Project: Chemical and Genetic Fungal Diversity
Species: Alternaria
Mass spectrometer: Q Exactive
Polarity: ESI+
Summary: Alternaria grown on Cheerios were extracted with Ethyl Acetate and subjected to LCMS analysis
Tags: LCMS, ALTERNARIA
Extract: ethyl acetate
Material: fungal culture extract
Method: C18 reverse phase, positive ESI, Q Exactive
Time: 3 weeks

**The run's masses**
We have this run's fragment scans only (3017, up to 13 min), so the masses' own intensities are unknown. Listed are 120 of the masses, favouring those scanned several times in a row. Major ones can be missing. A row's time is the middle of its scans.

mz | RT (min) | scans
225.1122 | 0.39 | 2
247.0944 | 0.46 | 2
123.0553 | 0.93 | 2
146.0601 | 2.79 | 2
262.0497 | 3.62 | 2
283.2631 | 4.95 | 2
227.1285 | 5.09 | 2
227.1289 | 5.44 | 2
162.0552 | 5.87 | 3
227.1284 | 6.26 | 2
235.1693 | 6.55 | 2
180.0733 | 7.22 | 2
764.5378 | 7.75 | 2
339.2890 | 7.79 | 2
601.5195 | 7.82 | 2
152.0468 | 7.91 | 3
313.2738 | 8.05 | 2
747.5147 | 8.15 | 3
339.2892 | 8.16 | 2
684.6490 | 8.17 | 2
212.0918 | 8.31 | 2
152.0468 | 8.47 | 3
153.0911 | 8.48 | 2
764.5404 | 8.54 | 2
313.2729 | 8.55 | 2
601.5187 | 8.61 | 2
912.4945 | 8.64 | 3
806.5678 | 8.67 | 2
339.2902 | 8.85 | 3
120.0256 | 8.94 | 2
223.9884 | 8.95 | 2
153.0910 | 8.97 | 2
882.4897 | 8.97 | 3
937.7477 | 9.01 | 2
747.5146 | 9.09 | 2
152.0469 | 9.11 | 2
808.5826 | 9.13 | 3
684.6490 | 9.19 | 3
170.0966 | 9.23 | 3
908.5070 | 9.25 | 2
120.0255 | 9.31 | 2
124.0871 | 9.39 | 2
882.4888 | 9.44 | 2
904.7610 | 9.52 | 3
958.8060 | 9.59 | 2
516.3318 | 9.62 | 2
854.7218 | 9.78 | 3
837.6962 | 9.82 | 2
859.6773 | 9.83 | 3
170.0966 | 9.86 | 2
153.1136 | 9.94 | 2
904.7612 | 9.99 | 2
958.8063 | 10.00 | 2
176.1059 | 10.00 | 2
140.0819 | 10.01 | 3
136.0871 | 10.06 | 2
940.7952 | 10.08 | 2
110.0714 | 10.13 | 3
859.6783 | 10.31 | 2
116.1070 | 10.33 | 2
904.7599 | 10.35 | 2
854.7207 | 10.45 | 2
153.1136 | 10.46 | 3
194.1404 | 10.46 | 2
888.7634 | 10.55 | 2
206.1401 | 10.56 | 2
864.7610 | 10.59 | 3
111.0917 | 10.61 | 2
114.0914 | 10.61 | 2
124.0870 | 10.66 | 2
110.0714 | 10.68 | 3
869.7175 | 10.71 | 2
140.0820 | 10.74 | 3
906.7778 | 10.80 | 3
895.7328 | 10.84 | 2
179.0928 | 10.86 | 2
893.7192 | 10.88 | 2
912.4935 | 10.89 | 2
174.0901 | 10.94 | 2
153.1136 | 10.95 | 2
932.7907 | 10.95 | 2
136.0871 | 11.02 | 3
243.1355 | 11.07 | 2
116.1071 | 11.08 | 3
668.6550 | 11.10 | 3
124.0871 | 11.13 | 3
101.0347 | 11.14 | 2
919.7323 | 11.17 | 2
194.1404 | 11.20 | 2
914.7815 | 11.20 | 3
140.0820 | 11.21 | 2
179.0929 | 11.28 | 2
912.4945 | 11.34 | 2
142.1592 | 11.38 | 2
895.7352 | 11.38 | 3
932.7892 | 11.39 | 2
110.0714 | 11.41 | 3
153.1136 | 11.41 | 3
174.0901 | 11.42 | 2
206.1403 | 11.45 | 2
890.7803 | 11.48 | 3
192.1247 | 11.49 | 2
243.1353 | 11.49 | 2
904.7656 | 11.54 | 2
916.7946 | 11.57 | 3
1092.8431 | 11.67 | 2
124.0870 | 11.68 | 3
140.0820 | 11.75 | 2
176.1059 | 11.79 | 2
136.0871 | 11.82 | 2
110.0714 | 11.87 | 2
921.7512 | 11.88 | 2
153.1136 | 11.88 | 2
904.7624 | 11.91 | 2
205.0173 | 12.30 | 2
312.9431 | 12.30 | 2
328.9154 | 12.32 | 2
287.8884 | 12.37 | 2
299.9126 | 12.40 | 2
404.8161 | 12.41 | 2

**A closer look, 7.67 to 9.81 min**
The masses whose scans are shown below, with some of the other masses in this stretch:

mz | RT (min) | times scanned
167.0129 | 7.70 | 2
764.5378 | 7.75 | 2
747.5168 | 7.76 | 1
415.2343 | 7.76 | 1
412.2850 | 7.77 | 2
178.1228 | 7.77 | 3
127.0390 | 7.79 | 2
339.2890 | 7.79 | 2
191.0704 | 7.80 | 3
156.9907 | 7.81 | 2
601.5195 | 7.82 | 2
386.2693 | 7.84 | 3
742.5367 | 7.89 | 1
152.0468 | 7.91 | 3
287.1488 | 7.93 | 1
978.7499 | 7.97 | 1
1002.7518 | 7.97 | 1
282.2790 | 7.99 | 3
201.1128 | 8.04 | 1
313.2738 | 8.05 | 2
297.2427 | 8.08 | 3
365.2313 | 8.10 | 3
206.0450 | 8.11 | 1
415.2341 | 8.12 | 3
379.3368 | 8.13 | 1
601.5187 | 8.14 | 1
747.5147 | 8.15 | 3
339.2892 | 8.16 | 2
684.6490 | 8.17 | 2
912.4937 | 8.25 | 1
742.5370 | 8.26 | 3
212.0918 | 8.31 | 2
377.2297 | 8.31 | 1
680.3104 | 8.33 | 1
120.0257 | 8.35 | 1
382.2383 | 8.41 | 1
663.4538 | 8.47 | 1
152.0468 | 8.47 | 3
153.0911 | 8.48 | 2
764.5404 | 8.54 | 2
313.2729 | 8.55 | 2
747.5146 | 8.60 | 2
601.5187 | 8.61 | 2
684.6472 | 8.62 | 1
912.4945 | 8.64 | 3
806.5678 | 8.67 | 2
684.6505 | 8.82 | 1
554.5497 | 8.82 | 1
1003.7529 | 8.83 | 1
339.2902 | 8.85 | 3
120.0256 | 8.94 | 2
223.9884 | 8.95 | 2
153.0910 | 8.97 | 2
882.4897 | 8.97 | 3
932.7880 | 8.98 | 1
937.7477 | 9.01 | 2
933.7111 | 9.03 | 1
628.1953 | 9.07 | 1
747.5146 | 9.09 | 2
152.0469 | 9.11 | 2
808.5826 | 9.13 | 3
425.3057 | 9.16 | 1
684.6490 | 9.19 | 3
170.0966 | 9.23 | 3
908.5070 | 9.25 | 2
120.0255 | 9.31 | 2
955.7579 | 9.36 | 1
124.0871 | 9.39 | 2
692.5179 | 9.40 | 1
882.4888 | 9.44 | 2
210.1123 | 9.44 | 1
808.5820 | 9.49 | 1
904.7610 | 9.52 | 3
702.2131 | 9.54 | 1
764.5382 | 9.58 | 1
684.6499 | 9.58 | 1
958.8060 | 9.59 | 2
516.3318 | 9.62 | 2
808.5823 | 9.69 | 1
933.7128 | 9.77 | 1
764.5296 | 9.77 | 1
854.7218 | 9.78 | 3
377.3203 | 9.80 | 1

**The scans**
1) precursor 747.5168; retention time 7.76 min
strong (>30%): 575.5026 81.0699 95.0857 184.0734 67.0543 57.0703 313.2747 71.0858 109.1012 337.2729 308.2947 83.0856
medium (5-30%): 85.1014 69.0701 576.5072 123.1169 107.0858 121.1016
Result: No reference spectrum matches. Tentative formulas, best first: C42H71N2O9+ 0.13. Small ions: 123.1169 C9H15+, 121.1016 C9H13+, 109.1012 C8H13+, 107.0858 C8H11+, 95.0857 C7H11+, 85.1014 C6H13+, 83.0856 C6H11+, 81.0699 C6H9+, 71.0858 C5H11+, 69.0701 C5H9+, 67.0543 C5H7+, 57.0703 C4H9+.

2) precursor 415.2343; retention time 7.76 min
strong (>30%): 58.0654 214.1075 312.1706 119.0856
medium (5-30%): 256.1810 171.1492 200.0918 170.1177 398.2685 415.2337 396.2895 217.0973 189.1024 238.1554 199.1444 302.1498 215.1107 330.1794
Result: [M+H]+ of C22H30N4O4; a weak lead is Tentoxin, CC(C)CC1NC(=O)C(C)N(C)C(=O)CNC(=O)C(=Cc2ccccc2)N(C)C1=O or something close to it. Estimated probability 0.51.
Assigned peaks: 415.2337 = precursor | 312.1706 = C18H22N3O2+ | 302.1498 = C16H20N3O3+ | 256.1810 = C16H22N3+ | 238.1554 = C12H20N3O2+ | 217.0973 = C12H13N2O2+ | 214.1075 = C10H16NO4+ | 200.0918 = C9H14NO4+ | 199.1444 = C10H19N2O2+ | 189.1024 = C11H13N2O+ | 171.1492 = C9H19N2O+ | 170.1177 = C9H16NO2+ | 119.0856 = C9H11+ | 58.0654 = C3H8N+

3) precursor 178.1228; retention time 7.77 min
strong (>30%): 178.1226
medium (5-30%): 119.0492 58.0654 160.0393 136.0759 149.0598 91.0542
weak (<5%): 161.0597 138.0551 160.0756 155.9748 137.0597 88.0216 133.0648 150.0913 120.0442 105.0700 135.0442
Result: Likely formula C11H15NO ([M+H]+, ion C11H16NO+). Estimated probability 0.89.
Assigned peaks: 178.1226 = precursor | 150.0913 = C9H12NO+ loss of C2H4 | 136.0759 = C8H10NO+ loss of C3H6 | 133.0648 = C9H9O+ loss of C2H7N | 120.0442 = C7H6NO+ loss of C4H10 | 119.0492 = C8H7O+ loss of C3H9N | 105.0700 = C8H9+ loss of C3H7NO | 91.0542 = C7H7+ loss of C4H9NO | 58.0654 = C3H8N+

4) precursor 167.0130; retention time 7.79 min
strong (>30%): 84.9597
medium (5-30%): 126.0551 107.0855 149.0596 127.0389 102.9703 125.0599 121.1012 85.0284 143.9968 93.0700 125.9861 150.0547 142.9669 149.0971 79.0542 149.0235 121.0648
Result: Tentative composition C11H3O2+. Possibly formed in the source. Much of the strong signal is not assigned to this ion.

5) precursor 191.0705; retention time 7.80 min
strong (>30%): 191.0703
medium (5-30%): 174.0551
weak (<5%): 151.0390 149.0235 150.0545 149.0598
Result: Probably not a sample metabolite as such: calcium adduct ion, CaC5H15N2O3+. A better scan would help confirm this. Estimated probability 0.73.

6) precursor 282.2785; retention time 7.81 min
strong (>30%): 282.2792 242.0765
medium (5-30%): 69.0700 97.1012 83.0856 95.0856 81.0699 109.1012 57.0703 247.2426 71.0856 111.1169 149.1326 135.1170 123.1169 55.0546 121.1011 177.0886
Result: The ion is C18H36NO+. Estimated probability 0.99.
Assigned peaks: 282.2792 = precursor | 247.2426 = C18H31+ loss of H2O + NH3 | 149.1326 = C11H17+ | 135.1170 = C10H15+ | 123.1169 = C9H15+ | 121.1011 = C9H13+ | 111.1169 = C8H15+ | 109.1012 = C8H13+ | 97.1012 = C7H13+ | 95.0856 = C7H11+ | 83.0856 = C6H11+ | 81.0699 = C6H9+ | 71.0856 = C5H11+ | 69.0700 = C5H9+ | 57.0703 = C4H9+ | 55.0546 = C4H7+

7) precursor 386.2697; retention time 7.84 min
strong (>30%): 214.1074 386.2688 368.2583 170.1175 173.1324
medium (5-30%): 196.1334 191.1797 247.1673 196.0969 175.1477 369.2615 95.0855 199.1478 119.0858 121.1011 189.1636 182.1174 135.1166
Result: Likely formula C24H35NO3 ([M+H]+, ion C24H36NO3+). Estimated probability 0.92.
Assigned peaks: 386.2688 = precursor | 368.2583 = C24H34NO2+ loss of H2O | 199.1478 = C15H19+ | 196.1334 = C11H18NO2+ | 196.0969 = C10H14NO3+ | 191.1797 = C14H23+ | 189.1636 = C14H21+ | 182.1174 = C10H16NO2+ | 175.1477 = C13H19+ | 173.1324 = C13H17+ | 170.1175 = C9H16NO2+ | 135.1166 = C10H15+ | 121.1011 = C9H13+ | 119.0858 = C9H11+ | 95.0855 = C7H11+

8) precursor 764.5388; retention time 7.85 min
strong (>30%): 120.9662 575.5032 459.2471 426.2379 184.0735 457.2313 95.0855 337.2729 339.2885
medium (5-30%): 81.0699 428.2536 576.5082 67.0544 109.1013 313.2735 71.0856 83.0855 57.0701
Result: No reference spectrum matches. Formula: undetermined. Small ions: 109.1013 C8H13+, 95.0855 C7H11+, 83.0855 C6H11+, 81.0699 C6H9+, 71.0856 C5H11+, 67.0544 C5H7+, 57.0701 C4H9+.

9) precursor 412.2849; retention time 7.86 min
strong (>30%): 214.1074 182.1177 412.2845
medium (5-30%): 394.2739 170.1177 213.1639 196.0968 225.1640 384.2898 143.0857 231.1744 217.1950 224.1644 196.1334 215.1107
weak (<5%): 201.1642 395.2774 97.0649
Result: The ion is C26H38NO3+. Estimated probability 0.99.
Assigned peaks: 412.2845 = precursor | 394.2739 = C26H36NO2+ loss of H2O | 384.2898 = C25H38NO2+ loss of CO | 231.1744 = C16H23O+ | 225.1640 = C17H21+ | 224.1644 = C13H22NO2+ | 217.1950 = C16H25+ | 213.1639 = C16H21+ | 201.1642 = C15H21+ | 196.1334 = C11H18NO2+ | 196.0968 = C10H14NO3+ | 182.1177 = C10H16NO2+ | 170.1177 = C9H16NO2+ | 143.0857 = C11H11+ | 97.0649 = C6H9O+

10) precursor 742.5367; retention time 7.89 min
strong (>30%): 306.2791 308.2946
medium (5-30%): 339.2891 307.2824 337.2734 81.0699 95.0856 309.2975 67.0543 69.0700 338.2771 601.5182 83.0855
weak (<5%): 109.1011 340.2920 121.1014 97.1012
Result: [M+H]+ of C41H76NO8P; a weak lead is LNAPE 18:1/N-18:2, CCCCCC=CCC=CCCCCCCCC(=O)NCCOP(=O)(O)OCC(O)COC(=O)CCCCCCCC=CCCCCCCCC or something close to it. Estimated probability 0.56. Likely class: Glycerophospholipids.
Assigned peaks: 601.5182 = C39H69O4+ | 339.2891 = C21H39O3+ | 337.2734 = C21H37O3+ | 308.2946 = C20H38NO+ | 306.2791 = C20H36NO+ | 95.0856 = C7H11+ | 83.0855 = C6H11+ | 81.0699 = C6H9+ | 69.0700 = C5H9+ | 67.0543 = C5H7+

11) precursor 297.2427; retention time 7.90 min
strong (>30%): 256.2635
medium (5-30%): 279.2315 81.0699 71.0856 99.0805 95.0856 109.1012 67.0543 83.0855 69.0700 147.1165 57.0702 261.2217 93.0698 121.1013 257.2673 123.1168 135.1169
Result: The ion is C18H33O3+. Estimated probability 1.00.
Assigned peaks: 279.2315 = C18H31O2+ loss of H2O | 261.2217 = C18H29O+ loss of 2 H2O | 147.1165 = C11H15+ | 135.1169 = C10H15+ | 123.1168 = C9H15+ | 121.1013 = C9H13+ | 109.1012 = C8H13+ | 99.0805 = C6H11O+ | 95.0856 = C7H11+ | 93.0698 = C7H9+ | 83.0855 = C6H11+ | 81.0699 = C6H9+ | 71.0856 = C5H11+ | 69.0700 = C5H9+ | 67.0543 = C5H7+ | 57.0702 = C4H9+

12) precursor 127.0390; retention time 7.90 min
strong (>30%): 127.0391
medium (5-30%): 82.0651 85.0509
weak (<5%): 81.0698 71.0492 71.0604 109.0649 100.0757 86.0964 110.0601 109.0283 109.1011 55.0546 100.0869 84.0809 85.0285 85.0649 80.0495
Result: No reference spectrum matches. Formula: undetermined. Losses from the precursor: H2O to 109.0283, C2H2O to 85.0285. Small ions: 109.0283 C6H5O2+, 85.0285 C4H5O2+, 71.0492 C4H7O+, 55.0546 C4H7+.

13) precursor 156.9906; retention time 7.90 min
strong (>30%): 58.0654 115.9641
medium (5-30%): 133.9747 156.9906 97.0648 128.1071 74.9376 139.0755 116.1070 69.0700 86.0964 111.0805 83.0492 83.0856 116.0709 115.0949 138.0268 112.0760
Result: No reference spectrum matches. Formula: undetermined.

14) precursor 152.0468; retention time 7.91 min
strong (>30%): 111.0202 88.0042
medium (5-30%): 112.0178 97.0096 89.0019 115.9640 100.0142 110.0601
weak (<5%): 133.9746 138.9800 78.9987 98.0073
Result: Tentative composition C6H11KNO+. Another ion of the same compound would help confirm this. Estimated probability 0.65.
Assigned peaks: 111.0202 = C4H8KO+ loss of C2H3N

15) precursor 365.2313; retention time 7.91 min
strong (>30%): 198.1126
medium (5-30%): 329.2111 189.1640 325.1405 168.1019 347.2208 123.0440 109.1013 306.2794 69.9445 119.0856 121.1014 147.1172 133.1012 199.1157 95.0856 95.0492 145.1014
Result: Likely formula C21H32O5 ([M+H]+, ion C21H33O5+). Much of the strong signal is not assigned to this ion.

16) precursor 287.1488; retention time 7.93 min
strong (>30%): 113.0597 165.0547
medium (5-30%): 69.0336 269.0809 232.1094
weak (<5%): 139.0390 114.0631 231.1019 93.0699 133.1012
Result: [M+H]+ of C14H22O6; best candidate, uncertain: C=C(C)C(=O)OCCOCCOCCOC(=O)C(=C)C. Estimated probability 0.69. Likely class: Carboxylic acids and derivatives.
Chance of each structure for C14H22O6 [M+H]+: C=C(C)C(=O)OCCOCCOCCOC(=O)C(=C)C (0.69) | something else (0.31)
Assigned peaks: 113.0597 = C6H9O2+ | 69.0336 = C4H5O+

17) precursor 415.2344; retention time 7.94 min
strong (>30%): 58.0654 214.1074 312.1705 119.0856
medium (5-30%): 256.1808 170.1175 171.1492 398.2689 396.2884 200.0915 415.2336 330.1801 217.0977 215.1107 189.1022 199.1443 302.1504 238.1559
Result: [M+H]+ of C22H30N4O4; a weak lead is Tentoxin, CC(C)CC1NC(=O)C(C)N(C)C(=O)CNC(=O)C(=Cc2ccccc2)N(C)C1=O or something close to it. Estimated probability 0.70. Likely class: Carboxylic acids and derivatives.
Assigned peaks: 415.2336 = precursor | 330.1801 = C18H24N3O3+ loss of C4H7NO | 312.1705 = C18H22N3O2+ | 302.1504 = C16H20N3O3+ | 256.1808 = C16H22N3+ | 238.1559 = C12H20N3O2+ | 217.0977 = C12H13N2O2+ | 214.1074 = C10H16NO4+ | 200.0915 = C9H14NO4+ | 199.1443 = C10H19N2O2+ | 189.1022 = C11H13N2O+ | 171.1492 = C9H19N2O+ | 170.1175 = C9H16NO2+ | 119.0856 = C9H11+ | 58.0654 = C3H8N+

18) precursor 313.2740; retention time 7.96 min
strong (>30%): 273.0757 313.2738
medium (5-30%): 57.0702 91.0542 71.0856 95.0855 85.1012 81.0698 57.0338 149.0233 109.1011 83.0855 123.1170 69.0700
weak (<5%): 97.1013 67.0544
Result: The ion is C19H37O3+.

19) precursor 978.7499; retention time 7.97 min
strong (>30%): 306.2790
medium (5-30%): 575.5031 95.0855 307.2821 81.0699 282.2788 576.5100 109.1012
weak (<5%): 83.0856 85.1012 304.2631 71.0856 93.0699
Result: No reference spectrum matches. Formula: undetermined. Small ions: 109.1012 C8H13+, 95.0855 C7H11+, 81.0699 C6H9+.

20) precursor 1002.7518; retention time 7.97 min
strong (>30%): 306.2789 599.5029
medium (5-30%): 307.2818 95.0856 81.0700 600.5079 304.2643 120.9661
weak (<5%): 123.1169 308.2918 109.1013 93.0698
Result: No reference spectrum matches. Formula: undetermined. Small ions: 95.0856 C7H11+, 81.0700 C6H9+.

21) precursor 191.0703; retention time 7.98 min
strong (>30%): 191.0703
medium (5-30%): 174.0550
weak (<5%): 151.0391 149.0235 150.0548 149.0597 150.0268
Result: Tentative composition C11H11O3+. Another ion of the same compound would help confirm this.

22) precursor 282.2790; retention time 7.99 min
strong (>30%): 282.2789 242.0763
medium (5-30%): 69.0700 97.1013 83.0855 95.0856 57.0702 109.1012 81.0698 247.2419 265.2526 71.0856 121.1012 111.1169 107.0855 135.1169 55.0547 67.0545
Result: The ion is C18H36NO+. Estimated probability 0.99. Likely class: Fatty Acyls.
Assigned peaks: 282.2789 = precursor | 265.2526 = C18H33O+ loss of NH3 | 247.2419 = C18H31+ loss of H2O + NH3 | 135.1169 = C10H15+ | 121.1012 = C9H13+ | 111.1169 = C8H15+ | 109.1012 = C8H13+ | 107.0855 = C8H11+ | 97.1013 = C7H13+ | 95.0856 = C7H11+ | 83.0855 = C6H11+ | 81.0698 = C6H9+ | 71.0856 = C5H11+ | 69.0700 = C5H9+ | 67.0545 = C5H7+ | 57.0702 = C4H9+ | 55.0547 = C4H7+

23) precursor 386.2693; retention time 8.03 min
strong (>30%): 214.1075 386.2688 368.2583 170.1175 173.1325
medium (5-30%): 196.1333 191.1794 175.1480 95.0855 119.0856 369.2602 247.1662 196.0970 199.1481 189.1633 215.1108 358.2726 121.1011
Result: Likely formula C24H35NO3 ([M+H]+, ion C24H36NO3+). Estimated probability 0.92.
Assigned peaks: 386.2688 = precursor | 368.2583 = C24H34NO2+ loss of H2O | 199.1481 = C15H19+ | 196.1333 = C11H18NO2+ | 196.0970 = C10H14NO3+ | 191.1794 = C14H23+ | 189.1633 = C14H21+ | 175.1480 = C13H19+ | 173.1325 = C13H17+ | 170.1175 = C9H16NO2+ | 121.1011 = C9H13+ | 119.0856 = C9H11+ | 95.0855 = C7H11+

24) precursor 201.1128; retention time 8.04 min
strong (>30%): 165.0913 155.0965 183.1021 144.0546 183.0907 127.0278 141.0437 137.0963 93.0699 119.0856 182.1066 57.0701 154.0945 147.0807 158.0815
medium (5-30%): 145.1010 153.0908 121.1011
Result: Likely formula C10H16O4 ([M+H]+, ion C10H17O4+).

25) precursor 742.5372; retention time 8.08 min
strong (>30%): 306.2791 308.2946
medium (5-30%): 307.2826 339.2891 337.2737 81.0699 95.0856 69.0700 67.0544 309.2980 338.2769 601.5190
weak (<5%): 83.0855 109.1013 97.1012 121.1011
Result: [M+H]+ of C41H76NO8P; a weak lead is LNAPE 18:1/N-18:2, CCCCCC=CCC=CCCCCCCCC(=O)NCCOP(=O)(O)OCC(O)COC(=O)CCCCCCCC=CCCCCCCCC or something close to it. Estimated probability 0.56. Likely class: Glycerophospholipids.
Assigned peaks: 601.5190 = C39H69O4+ | 339.2891 = C21H39O3+ | 337.2737 = C21H37O3+ | 308.2946 = C20H38NO+ | 306.2791 = C20H36NO+ | 95.0856 = C7H11+ | 83.0855 = C6H11+ | 81.0699 = C6H9+ | 69.0700 = C5H9+ | 67.0544 = C5H7+

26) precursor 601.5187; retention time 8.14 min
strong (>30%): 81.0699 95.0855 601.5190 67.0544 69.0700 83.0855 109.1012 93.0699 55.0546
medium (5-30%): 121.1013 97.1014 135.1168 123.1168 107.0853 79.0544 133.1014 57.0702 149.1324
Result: Likely formula C39H70O5 ([M+H-H2O]+, ion C39H69O4+). Estimated probability 0.91. Likely class: Glycerolipids.
Assigned peaks: 601.5190 = precursor | 149.1324 = C11H17+ | 135.1168 = C10H15+ | 133.1014 = C10H13+ | 123.1168 = C9H15+ | 121.1013 = C9H13+ | 109.1012 = C8H13+ | 107.0853 = C8H11+ | 97.1014 = C7H13+ | 95.0855 = C7H11+ | 93.0699 = C7H9+ | 83.0855 = C6H11+ | 81.0699 = C6H9+ | 79.0544 = C6H7+ | 69.0700 = C5H9+ | 67.0544 = C5H7+ | 57.0702 = C4H9+ | 55.0546 = C4H7+

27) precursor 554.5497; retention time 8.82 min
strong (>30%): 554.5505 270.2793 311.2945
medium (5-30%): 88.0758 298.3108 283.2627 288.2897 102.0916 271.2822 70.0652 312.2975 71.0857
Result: The ion is C35H72NO3+. Estimated probability 0.99.
Assigned peaks: 554.5505 = precursor | 311.2945 = C20H39O2+ | 298.3108 = C19H40NO+ | 288.2897 = C17H38NO2+ | 283.2627 = C18H35O2+ | 270.2793 = C17H36NO+ | 71.0857 = C5H11+

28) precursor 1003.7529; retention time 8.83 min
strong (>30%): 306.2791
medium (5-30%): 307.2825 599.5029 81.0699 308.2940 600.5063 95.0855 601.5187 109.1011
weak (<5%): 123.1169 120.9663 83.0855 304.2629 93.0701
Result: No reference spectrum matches. Formula: undetermined. Small ions: 109.1011 C8H13+, 95.0855 C7H11+, 81.0699 C6H9+.

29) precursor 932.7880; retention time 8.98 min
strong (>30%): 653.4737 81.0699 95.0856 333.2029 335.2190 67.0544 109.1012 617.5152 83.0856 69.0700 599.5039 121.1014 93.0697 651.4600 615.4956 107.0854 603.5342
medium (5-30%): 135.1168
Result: The ion is C57H106NO8+. Estimated probability 0.96. Likely class: Glycerolipids.
Assigned peaks: 617.5152 = C39H69O5+ | 603.5342 = C39H71O4+ | 599.5039 = C39H67O4+ | 135.1168 = C10H15+ | 121.1014 = C9H13+ | 109.1012 = C8H13+ | 107.0854 = C8H11+ | 95.0856 = C7H11+ | 93.0697 = C7H9+ | 83.0856 = C6H11+ | 81.0699 = C6H9+ | 69.0700 = C5H9+ | 67.0544 = C5H7+

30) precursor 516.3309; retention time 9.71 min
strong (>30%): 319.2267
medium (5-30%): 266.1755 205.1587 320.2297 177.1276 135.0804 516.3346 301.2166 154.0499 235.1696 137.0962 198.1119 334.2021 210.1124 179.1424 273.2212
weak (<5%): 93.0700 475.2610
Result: Likely formula C30H45NO6 ([M+H]+, ion C30H46NO6+). Estimated probability 0.75.
Assigned peaks: 516.3346 = precursor | 334.2021 = C19H28NO4+ | 319.2267 = C20H31O3+ | 301.2166 = C20H29O2+ | 273.2212 = C19H29O+ | 266.1755 = C15H24NO3+ | 235.1696 = C15H23O2+ | 210.1124 = C11H16NO3+ | 205.1587 = C14H21O+ | 198.1119 = C10H16NO3+ | 179.1424 = C12H19O+ | 177.1276 = C12H17O+ | 154.0499 = C7H8NO3+ | 137.0962 = C9H13O+ | 135.0804 = C9H11O+ | 93.0700 = C7H9+

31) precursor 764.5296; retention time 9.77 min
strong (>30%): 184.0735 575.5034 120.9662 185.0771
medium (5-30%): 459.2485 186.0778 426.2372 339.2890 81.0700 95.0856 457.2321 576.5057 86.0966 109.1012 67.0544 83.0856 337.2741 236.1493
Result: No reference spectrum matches. Formula: undetermined. Small ions: 109.1012 C8H13+, 95.0856 C7H11+, 86.0966 C5H12N+, 83.0856 C6H11+, 81.0700 C6H9+, 67.0544 C5H7+.

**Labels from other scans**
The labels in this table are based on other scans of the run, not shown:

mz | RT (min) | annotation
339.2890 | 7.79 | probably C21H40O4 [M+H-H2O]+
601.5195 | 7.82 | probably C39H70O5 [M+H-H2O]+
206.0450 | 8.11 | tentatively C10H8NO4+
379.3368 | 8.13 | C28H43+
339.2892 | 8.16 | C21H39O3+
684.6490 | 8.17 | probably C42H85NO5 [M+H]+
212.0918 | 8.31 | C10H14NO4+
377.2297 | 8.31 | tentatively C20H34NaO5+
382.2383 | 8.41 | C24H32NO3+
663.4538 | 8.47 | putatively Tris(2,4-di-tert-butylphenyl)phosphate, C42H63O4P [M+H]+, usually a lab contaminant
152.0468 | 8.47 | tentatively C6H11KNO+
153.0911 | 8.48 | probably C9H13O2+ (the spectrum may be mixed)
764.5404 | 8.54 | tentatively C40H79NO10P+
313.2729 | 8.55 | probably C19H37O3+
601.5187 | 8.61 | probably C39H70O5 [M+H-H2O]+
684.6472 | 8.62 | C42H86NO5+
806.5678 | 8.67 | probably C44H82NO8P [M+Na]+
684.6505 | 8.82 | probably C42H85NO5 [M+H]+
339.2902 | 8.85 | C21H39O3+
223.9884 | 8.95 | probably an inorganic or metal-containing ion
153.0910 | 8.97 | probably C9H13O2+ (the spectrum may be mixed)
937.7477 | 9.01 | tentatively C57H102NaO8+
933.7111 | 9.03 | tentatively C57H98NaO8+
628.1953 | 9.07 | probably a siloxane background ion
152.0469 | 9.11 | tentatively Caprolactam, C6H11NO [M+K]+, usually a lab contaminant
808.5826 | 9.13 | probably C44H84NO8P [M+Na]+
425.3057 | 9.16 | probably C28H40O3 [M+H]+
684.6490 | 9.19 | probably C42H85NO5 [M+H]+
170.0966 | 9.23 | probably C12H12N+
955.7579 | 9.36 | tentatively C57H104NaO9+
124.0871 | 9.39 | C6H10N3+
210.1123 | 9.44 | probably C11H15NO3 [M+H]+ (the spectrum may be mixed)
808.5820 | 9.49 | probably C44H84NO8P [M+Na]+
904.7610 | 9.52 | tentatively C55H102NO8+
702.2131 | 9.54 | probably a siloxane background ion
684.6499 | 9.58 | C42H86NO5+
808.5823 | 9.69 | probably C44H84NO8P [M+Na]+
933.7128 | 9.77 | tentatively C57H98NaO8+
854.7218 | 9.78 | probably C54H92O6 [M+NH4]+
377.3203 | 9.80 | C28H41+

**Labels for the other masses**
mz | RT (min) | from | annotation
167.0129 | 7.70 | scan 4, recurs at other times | tentatively C11H3O2+ (the spectrum may be mixed) (perhaps background, or a peak's tail)
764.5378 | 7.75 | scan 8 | unknown
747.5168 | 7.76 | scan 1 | unknown
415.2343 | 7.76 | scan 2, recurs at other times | tentatively Tentoxin or an isomer, C22H30N4O4 [M+H]+ (perhaps background, or a peak's tail)
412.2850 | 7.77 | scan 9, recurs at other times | C26H38NO3+ (perhaps background, or a peak's tail)
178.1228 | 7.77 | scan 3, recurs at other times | probably C11H15NO [M+H]+ (perhaps background, or a peak's tail)
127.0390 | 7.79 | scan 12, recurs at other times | unknown (perhaps background, or a peak's tail)
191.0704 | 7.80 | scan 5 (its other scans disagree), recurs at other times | probably a calcium adduct ion (perhaps background, or a peak's tail)
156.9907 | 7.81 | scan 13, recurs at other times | unknown (perhaps background, or a peak's tail)
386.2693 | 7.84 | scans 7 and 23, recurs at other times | probably C24H35NO3 [M+H]+ (perhaps background, or a peak's tail)
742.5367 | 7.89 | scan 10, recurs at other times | tentatively LNAPE 18:1/N-18:2 or an isomer, C41H76NO8P [M+H]+ (perhaps background, or a peak's tail)
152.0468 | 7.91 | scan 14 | tentatively C6H11KNO+
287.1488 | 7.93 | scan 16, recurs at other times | tentatively C=C(C)C(=O)OCCOCCOCCOC(=O)C(=C)C, C14H22O6 [M+H]+, usually a lab contaminant (perhaps background, or a peak's tail)
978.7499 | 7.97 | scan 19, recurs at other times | unknown (perhaps background, or a peak's tail)
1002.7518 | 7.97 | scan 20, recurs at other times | unknown (perhaps background, or a peak's tail)
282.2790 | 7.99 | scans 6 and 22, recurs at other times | C18H36NO+ (perhaps background, or a peak's tail)
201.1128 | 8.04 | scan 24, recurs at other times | probably C10H16O4 [M+H]+ (perhaps background, or a peak's tail)
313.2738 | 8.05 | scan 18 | probably C19H37O3+
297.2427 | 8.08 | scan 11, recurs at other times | C18H33O3+ (perhaps background, or a peak's tail)
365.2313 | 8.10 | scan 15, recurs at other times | probably C21H32O5 [M+H]+ (the spectrum may be mixed) (perhaps background, or a peak's tail)
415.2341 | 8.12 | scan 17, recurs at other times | tentatively Tentoxin or an isomer, C22H30N4O4 [M+H]+ (perhaps background, or a peak's tail)
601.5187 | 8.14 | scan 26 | probably C39H70O5 [M+H-H2O]+
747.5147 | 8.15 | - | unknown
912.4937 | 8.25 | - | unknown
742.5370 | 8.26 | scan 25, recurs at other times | tentatively LNAPE 18:1/N-18:2 or an isomer, C41H76NO8P [M+H]+ (perhaps background, or a peak's tail)
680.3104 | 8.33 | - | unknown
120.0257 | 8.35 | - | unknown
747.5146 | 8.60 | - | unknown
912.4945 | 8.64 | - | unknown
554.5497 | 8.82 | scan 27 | C35H72NO3+
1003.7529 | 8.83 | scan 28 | unknown
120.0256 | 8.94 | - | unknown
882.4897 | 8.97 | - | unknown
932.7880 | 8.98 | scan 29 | C57H106NO8+
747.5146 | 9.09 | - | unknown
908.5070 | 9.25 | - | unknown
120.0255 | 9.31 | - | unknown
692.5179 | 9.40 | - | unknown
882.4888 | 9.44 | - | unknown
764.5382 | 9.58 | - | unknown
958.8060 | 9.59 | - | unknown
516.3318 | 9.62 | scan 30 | probably C30H45NO6 [M+H]+
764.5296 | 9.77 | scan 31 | unknown